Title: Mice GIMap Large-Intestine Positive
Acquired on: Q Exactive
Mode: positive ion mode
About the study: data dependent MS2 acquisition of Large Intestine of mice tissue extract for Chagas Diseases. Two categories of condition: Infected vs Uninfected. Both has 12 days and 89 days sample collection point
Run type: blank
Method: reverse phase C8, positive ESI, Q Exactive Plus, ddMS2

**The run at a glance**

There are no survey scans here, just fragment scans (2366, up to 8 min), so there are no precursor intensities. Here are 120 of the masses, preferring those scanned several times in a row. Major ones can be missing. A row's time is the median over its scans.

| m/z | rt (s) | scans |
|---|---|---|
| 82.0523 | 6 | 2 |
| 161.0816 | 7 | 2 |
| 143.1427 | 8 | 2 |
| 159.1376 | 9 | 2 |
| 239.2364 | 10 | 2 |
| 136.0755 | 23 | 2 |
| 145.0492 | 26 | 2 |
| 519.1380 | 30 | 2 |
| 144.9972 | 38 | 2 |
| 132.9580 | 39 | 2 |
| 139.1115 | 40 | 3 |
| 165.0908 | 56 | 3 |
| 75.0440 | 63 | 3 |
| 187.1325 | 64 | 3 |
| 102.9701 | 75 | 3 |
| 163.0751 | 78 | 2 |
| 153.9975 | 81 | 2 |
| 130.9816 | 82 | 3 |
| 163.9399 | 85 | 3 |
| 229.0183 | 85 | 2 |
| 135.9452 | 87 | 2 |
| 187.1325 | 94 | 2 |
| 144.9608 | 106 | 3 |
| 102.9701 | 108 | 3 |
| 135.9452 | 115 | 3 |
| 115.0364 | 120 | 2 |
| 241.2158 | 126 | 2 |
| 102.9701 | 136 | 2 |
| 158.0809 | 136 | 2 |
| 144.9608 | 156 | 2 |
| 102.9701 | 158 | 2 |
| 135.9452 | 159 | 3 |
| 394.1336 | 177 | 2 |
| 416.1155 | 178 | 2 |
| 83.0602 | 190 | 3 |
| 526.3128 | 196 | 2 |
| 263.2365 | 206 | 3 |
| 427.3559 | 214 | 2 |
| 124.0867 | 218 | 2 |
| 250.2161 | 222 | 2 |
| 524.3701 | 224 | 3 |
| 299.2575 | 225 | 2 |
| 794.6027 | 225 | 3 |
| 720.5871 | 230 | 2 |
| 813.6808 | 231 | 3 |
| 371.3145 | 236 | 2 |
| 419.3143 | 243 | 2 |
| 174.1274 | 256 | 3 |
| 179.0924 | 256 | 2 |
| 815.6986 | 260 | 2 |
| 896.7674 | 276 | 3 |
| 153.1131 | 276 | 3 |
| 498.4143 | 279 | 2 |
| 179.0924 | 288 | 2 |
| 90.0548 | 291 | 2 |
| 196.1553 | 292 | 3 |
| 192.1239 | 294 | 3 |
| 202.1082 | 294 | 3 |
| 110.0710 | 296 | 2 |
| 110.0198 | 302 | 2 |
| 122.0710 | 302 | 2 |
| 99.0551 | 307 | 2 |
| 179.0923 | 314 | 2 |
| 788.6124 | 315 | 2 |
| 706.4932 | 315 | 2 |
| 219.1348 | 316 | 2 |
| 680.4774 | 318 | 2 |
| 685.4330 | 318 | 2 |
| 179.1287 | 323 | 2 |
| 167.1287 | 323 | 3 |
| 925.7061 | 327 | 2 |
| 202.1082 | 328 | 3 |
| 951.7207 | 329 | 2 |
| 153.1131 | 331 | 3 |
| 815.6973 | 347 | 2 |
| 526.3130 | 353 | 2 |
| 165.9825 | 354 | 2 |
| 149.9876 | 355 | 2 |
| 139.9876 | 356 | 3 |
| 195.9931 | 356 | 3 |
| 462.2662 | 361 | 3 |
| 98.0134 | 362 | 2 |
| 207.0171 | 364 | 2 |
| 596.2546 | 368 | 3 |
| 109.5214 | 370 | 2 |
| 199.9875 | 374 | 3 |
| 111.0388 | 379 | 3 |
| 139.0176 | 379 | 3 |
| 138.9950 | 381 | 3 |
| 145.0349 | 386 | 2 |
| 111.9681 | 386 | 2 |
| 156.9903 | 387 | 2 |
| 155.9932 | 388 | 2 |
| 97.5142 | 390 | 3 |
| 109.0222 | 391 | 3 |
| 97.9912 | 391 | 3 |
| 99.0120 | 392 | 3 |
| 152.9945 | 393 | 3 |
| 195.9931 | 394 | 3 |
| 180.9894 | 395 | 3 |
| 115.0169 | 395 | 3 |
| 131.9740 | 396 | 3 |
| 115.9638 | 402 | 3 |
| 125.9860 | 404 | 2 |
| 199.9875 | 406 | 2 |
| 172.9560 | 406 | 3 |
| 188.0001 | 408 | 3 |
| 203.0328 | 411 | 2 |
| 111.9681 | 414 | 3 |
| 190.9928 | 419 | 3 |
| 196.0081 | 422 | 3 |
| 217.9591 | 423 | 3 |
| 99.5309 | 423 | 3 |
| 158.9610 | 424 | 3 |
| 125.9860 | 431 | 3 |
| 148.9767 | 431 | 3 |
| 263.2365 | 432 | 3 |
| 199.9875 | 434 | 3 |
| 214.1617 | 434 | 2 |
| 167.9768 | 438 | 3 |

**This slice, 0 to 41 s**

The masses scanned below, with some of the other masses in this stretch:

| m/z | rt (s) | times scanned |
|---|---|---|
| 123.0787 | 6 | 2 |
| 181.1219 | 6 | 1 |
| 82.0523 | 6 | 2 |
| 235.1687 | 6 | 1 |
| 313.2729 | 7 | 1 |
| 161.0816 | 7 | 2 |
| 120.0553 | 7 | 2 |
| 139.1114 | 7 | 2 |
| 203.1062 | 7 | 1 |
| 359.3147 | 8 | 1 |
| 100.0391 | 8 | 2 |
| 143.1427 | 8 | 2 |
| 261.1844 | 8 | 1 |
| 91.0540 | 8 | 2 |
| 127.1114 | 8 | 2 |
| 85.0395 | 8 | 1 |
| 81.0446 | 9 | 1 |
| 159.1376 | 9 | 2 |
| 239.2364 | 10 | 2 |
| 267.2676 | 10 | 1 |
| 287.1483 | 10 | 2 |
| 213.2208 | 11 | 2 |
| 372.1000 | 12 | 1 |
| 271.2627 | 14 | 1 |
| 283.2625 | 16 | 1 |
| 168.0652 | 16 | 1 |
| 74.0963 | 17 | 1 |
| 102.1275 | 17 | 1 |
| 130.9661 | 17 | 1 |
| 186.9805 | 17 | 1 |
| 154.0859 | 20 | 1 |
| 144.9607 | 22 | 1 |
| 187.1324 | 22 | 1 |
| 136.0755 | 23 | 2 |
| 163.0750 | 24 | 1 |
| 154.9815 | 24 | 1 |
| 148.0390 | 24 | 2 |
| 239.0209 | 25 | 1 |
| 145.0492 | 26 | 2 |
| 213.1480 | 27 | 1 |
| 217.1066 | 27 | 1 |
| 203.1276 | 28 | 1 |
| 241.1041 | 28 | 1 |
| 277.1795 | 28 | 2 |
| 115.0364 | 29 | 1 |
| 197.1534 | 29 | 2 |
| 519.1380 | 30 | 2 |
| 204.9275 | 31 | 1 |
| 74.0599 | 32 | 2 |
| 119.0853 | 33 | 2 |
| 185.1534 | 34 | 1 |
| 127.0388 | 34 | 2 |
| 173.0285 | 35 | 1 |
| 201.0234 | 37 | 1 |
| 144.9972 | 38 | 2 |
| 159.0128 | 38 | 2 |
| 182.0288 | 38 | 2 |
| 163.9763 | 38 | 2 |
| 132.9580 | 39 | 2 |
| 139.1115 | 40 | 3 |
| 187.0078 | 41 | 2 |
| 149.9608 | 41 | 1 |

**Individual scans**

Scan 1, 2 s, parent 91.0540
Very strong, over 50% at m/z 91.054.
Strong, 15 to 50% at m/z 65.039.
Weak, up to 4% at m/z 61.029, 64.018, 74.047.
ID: Ion formula probably C7H7+. A better scan would help confirm this.
Fragment ions: 65.039 = C5H5+ | 91.054 = C7H7+ precursor

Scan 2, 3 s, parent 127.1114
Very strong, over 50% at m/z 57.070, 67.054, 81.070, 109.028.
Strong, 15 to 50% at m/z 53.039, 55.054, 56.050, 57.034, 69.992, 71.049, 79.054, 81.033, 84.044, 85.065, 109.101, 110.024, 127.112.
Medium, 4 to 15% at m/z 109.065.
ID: Likely formula C8H14O ([M+H]+, ion C8H15O+).
Fragment ions: 53.039 = C4H5+ | 55.054 = C4H7+ | 57.034 = C3H5O+ | 57.070 = C4H9+ | 67.054 = C5H7+ | 71.049 = C4H7O+ | 79.054 = C6H7+ | 81.070 = C6H9+ | 85.065 = C5H9O+ | 109.101 = C8H13+ | 127.112 = C8H15O+ precursor

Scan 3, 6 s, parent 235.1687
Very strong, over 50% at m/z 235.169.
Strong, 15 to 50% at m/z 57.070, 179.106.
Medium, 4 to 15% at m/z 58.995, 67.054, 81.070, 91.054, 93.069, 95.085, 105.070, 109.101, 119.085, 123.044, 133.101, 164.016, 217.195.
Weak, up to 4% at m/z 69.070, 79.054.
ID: The ion is C15H23O2+.
Fragment ions: 57.070 = C4H9+ | 67.054 = C5H7+ | 69.070 = C5H9+ | 79.054 = C6H7+ | 81.070 = C6H9+ | 91.054 = C7H7+ | 93.069 = C7H9+ | 95.085 = C7H11+ | 105.070 = C8H9+ | 109.101 = C8H13+ | 119.085 = C9H11+ | 123.044 = C7H7O2+ | 133.101 = C10H13+ | 179.106 = C11H15O2+ | 235.169 = C15H23O2+ precursor

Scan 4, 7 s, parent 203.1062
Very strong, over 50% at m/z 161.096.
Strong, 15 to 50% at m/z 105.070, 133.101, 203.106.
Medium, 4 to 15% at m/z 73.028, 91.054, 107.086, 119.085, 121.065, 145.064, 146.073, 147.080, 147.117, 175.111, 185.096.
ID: The ion is C13H15O2+.
Fragment ions: 73.028 = C3H5O2+ | 91.054 = C7H7+ | 105.070 = C8H9+ | 107.086 = C8H11+ | 119.085 = C9H11+ | 121.065 = C8H9O+ | 133.101 = C10H13+ | 145.064 = C10H9O+ | 146.073 = C10H10O+• | 147.080 = C10H11O+ | 147.117 = C11H15+ | 161.096 = C11H13O+ | 175.111 = C12H15O+ | 185.096 = C13H13O+ | 203.106 = C13H15O2+ precursor

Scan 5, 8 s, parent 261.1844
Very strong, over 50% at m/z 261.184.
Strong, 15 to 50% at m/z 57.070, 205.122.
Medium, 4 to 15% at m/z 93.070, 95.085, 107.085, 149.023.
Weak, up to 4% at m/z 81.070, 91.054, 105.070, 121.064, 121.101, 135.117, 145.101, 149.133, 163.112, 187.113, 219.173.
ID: The ion is C17H25O2+.
Fragment ions: 57.070 = C4H9+ | 81.070 = C6H9+ | 91.054 = C7H7+ | 93.070 = C7H9+ | 95.085 = C7H11+ | 105.070 = C8H9+ | 107.085 = C8H11+ | 121.064 = C8H9O+ | 121.101 = C9H13+ | 135.117 = C10H15+ | 145.101 = C11H13+ | 149.133 = C11H17+ | 163.112 = C11H15O+ | 205.122 = C13H17O2+ | 219.173 = C15H23O+ | 261.184 = C17H25O2+ precursor

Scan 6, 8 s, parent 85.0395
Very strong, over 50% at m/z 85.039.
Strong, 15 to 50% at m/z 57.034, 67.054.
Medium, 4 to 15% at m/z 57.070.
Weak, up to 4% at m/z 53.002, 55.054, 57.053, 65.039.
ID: Small ions: 57.034 C3H5O+.

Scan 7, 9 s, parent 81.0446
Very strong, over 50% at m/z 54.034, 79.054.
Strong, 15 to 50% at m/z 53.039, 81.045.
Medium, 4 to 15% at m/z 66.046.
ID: Ion formula probably C4H5N2+. This spectrum alone may not be enough to confirm it.

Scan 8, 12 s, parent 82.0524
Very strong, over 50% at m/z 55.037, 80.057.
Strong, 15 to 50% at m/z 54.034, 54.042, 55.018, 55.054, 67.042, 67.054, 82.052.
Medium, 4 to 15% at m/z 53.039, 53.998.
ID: Small ions: 54.034 C3H4N+, 53.039 C4H5+.

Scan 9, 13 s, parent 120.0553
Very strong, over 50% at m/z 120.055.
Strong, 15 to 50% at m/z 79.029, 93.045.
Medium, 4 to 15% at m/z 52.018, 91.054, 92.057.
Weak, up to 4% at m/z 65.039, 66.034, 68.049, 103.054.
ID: The ion is C6H6N3+.
Fragment ions: 52.018 = C3H2N+ | 65.039 = C5H5+ | 66.034 = C4H4N+ | 79.029 = C4H3N2+ | 93.045 = C5H5N2+ | 120.055 = C6H6N3+ precursor

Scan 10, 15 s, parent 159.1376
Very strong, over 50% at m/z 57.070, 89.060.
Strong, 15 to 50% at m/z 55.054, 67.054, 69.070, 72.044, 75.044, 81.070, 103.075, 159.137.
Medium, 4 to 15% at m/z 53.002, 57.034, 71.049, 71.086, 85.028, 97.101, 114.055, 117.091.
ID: Likely formula C9H18O2 ([M+H]+, ion C9H19O2+).
Possible structures for C9H18O2 [M+H]+ (probability): Perlargonic acid, CCCCCCCCC(=O)O 0.11 | 7-methyloctanoic acid, CC(C)CCCCCC(=O)O 0.09 | 4-Methyl-octanoic Acid, CCCCC(C)CCC(=O)O 0.04 | none of these 0.76
Fragment ions: 55.054 = C4H7+ | 57.034 = C3H5O+ | 57.070 = C4H9+ | 67.054 = C5H7+ | 69.070 = C5H9+ | 71.049 = C4H7O+ | 71.086 = C5H11+ | 75.044 = C3H7O2+ | 81.070 = C6H9+ | 97.101 = C7H13+ | 103.075 = C5H11O2+ | 117.091 = C6H13O2+ | 159.137 = C9H19O2+ precursor

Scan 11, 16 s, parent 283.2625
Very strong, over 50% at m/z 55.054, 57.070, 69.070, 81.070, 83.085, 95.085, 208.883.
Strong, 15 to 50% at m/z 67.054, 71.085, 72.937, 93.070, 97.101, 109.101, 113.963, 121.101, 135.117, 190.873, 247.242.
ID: The ion is C18H35O2+. Class: Fatty Acyls.
Fragment ions: 55.054 = C4H7+ | 57.070 = C4H9+ | 67.054 = C5H7+ | 69.070 = C5H9+ | 71.085 = C5H11+ | 81.070 = C6H9+ | 83.085 = C6H11+ | 93.070 = C7H9+ | 95.085 = C7H11+ | 97.101 = C7H13+ | 109.101 = C8H13+ | 121.101 = C9H13+ | 135.117 = C10H15+ | 247.242 = C18H31+

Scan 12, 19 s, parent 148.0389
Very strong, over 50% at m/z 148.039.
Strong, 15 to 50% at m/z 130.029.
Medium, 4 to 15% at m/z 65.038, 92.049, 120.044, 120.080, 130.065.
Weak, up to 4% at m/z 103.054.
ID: Likely formula C8H5NO2 ([M+H]+, ion C8H6NO2+). Class: Indoles and derivatives.
Possible structures for C8H5NO2 [M+H]+ (probability): Isatin, O=C1C(O)=Nc2ccccc21 0.36 | Phthalimide, O=C1N=C(O)c2ccccc21 0.08 | none of these 0.56
Fragment ions: 65.038 = C5H5+ | 92.049 = C6H6N+ | 120.044 = C7H6NO+ | 148.039 = C8H6NO2+ precursor

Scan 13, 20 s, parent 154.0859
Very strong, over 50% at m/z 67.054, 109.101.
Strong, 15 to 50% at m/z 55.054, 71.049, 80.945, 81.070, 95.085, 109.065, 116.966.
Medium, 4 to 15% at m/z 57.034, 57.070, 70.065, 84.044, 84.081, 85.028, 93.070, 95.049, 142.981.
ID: The ion is C8H12NO2+.
Fragment ions: 55.054 = C4H7+ | 57.034 = C3H5O+ | 57.070 = C4H9+ | 67.054 = C5H7+ | 70.065 = C4H8N+ | 71.049 = C4H7O+ | 81.070 = C6H9+ | 84.044 = C4H6NO+ | 84.081 = C5H10N+ | 85.028 = C4H5O2+ | 93.070 = C7H9+ | 95.049 = C6H7O+ | 95.085 = C7H11+ | 109.065 = C7H9O+

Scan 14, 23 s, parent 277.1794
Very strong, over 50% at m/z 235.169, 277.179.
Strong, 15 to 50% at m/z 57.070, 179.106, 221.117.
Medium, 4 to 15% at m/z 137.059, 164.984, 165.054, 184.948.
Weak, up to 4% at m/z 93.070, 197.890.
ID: Likely formula C17H24O3 ([M+H]+, ion C17H25O3+).
Possible structures for C17H24O3 [M+H]+ (probability): (2,6-ditert-butyl-4-formylphenyl) acetate, CC(=O)Oc1c(C(C)(C)C)cc(C=O)cc1C(C)(C)C 0.38 | (2,4-ditert-butyl-6-formylphenyl) acetate, CC(=O)Oc1c(C=O)cc(C(C)(C)C)cc1C(C)(C)C 0.05 | (3,6-ditert-butyl-2-formylphenyl) acetate, CC(=O)Oc1c(C(C)(C)C)ccc(C(C)(C)C)c1C=O 0.03 | CC(=O)OC=C1C=C(C(C)(C)C)C(=O)C(C(C)(C)C)=C1 0.03 | none of these 0.51
Fragment ions: 57.070 = C4H9+ | 93.070 = C7H9+ | 137.059 = C8H9O2+ | 165.054 = C9H9O3+ | 179.106 = C11H15O2+ | 221.117 = C13H17O3+ | 235.169 = C15H23O2+ | 277.179 = C17H25O3+ precursor

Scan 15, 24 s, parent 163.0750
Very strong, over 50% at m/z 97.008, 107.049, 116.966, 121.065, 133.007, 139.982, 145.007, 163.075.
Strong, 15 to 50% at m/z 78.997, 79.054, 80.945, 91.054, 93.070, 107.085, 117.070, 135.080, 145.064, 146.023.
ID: The ion is C10H11O2+.

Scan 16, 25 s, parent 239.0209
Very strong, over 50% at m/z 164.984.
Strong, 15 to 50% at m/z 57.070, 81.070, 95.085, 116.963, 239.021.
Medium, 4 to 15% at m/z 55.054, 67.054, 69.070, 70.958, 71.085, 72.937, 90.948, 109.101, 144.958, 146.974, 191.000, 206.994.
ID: Probably not a sample metabolite as such: iron adduct ion, FeC6H15O6+.

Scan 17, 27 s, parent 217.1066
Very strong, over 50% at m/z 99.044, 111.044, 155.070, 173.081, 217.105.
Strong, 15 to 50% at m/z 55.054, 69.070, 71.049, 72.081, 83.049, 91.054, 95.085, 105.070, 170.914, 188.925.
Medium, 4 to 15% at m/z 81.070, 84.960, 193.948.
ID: Losses from the precursor: C6H10O4 to 71.049, C6H10O5 to 55.054. Small ions: 155.070 C8H11O3+, 111.044 C6H7O2+, 105.070 C8H9+, 99.044 C5H7O2+, 95.085 C7H11+, 83.049 C5H7O+, 81.070 C6H9+, 72.081 C4H10N+, 71.049 C4H7O+, 69.070 C5H9+, 55.054 C4H7+.

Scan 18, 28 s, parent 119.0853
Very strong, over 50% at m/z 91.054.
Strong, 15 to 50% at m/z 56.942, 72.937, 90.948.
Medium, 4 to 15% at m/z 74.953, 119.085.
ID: Ion formula probably C9H11+. Possibly formed in the source.
Fragment ions: 91.054 = C7H7+ | 119.085 = C9H11+ precursor

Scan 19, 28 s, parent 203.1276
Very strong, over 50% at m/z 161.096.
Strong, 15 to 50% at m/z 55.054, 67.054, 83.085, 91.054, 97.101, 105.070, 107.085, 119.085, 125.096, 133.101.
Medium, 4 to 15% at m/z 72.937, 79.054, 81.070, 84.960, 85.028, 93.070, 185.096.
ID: Ion formula probably C10H19O4+.
Fragment ions: 55.054 = C4H7+ | 67.054 = C5H7+ | 79.054 = C6H7+ | 81.070 = C6H9+ | 83.085 = C6H11+ | 85.028 = C4H5O2+ | 91.054 = C7H7+ | 93.070 = C7H9+ | 97.101 = C7H13+ | 105.070 = C8H9+ | 107.085 = C8H11+ | 119.085 = C9H11+ | 125.096 = C8H13O+

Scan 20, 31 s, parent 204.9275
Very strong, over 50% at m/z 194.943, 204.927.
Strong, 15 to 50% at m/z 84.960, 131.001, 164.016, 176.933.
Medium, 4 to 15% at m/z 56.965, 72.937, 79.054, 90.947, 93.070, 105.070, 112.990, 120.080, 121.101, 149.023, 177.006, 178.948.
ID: Losses from the precursor: CO to 176.933.

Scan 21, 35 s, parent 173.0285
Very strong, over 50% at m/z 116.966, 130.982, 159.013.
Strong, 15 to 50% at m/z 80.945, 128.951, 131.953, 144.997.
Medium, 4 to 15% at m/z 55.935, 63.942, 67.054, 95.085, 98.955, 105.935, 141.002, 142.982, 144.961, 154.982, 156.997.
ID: Likely inorganic or metal-containing ion.

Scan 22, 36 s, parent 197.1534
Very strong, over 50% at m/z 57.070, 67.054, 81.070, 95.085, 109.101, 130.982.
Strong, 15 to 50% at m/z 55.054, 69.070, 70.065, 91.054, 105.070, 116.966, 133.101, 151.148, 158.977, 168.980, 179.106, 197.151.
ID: Losses from the precursor: CH2O2 to 151.148. Small ions: 151.148 C11H19+, 109.101 C8H13+, 95.085 C7H11+, 81.070 C6H9+, 69.070 C5H9+, 67.054 C5H7+, 57.070 C4H9+, 55.054 C4H7+.

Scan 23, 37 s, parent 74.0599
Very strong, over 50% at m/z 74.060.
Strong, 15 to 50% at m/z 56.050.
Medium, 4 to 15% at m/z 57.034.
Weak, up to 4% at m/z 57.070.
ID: Likely formula C3H7NO ([M+H]+, ion C3H8NO+).
Possible structures for C3H7NO [M+H]+ (probability): Propanamide, CCC(N)=O 0.20 | Aminoacetone, CC(=O)CN 0.20 | none of these 0.60
Fragment ions: 56.050 = C3H6N+ | 57.034 = C3H5O+ | 74.060 = C3H8NO+ precursor

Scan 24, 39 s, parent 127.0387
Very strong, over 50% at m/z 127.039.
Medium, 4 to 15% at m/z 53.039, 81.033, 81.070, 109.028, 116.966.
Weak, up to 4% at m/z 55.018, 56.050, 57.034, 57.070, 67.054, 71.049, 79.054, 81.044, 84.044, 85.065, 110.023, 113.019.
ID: The ion is C6H7O3+.
Fragment ions: 53.039 = C4H5+ | 55.018 = C3H3O+ | 57.034 = C3H5O+ | 71.049 = C4H7O+ | 81.033 = C5H5O+ | 109.028 = C6H5O2+ | 127.039 = C6H7O3+ precursor

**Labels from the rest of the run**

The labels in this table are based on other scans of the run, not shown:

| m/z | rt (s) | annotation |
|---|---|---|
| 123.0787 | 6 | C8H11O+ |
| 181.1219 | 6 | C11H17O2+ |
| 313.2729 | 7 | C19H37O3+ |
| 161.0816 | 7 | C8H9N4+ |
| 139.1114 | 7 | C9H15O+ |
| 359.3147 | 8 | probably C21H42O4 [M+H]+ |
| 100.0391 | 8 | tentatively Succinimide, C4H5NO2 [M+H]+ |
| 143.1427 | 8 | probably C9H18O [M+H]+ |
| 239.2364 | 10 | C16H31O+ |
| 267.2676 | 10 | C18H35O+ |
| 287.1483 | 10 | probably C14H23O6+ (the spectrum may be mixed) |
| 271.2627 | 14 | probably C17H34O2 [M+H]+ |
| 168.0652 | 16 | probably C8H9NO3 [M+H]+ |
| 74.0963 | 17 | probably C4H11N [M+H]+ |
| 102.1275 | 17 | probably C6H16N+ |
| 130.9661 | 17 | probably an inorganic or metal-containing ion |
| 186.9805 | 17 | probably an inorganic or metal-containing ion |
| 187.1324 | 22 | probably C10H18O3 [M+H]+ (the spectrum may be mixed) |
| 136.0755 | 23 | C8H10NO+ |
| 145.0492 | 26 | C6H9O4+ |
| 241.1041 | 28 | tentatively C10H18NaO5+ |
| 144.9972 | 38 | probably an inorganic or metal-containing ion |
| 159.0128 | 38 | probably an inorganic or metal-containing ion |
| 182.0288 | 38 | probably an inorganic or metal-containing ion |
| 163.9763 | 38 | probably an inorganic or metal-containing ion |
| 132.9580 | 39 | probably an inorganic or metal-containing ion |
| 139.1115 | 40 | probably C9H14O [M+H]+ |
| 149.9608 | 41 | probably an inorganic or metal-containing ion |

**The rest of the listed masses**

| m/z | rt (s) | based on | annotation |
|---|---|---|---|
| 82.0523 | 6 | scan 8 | not assigned |
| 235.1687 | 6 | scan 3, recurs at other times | C15H23O2+ (perhaps background, or a peak's tail) |
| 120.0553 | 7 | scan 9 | C6H6N3+ |
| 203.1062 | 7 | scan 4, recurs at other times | C13H15O2+ (perhaps background, or a peak's tail) |
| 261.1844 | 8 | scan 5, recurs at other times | C17H25O2+ (perhaps background, or a peak's tail) |
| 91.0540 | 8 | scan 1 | tentatively C7H7+ |
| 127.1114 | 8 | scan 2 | probably C8H14O [M+H]+ |
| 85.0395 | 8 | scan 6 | not assigned |
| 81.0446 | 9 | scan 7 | tentatively C4H5N2+ |
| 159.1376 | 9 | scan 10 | probably C9H18O2 [M+H]+ |
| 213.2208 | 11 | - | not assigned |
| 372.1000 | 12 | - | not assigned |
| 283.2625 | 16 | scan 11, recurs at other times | C18H35O2+ (perhaps background, or a peak's tail) |
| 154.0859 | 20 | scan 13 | C8H12NO2+ |
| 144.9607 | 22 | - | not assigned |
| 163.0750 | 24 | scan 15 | probably C10H11O2+ |
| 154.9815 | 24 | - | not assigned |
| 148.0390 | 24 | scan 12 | probably C8H5NO2 [M+H]+ |
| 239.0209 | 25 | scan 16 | probably an iron adduct ion |
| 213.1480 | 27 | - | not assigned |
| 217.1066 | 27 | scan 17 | not assigned |
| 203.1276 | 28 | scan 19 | tentatively C10H19O4+ |
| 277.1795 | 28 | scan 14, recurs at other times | probably C17H24O3 [M+H]+ (perhaps background, or a peak's tail) |
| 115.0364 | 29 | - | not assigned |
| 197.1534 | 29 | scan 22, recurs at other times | not assigned (perhaps background, or a peak's tail) |
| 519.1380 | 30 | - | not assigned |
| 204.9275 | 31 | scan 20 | not assigned |
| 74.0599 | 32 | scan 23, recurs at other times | probably C3H7NO [M+H]+ (perhaps background, or a peak's tail) |
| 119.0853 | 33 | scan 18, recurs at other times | tentatively C9H11+ (perhaps background, or a peak's tail) |
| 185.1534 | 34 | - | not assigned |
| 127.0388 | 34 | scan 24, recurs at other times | C6H7O3+ (perhaps background, or a peak's tail) |
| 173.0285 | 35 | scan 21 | probably an inorganic or metal-containing ion |
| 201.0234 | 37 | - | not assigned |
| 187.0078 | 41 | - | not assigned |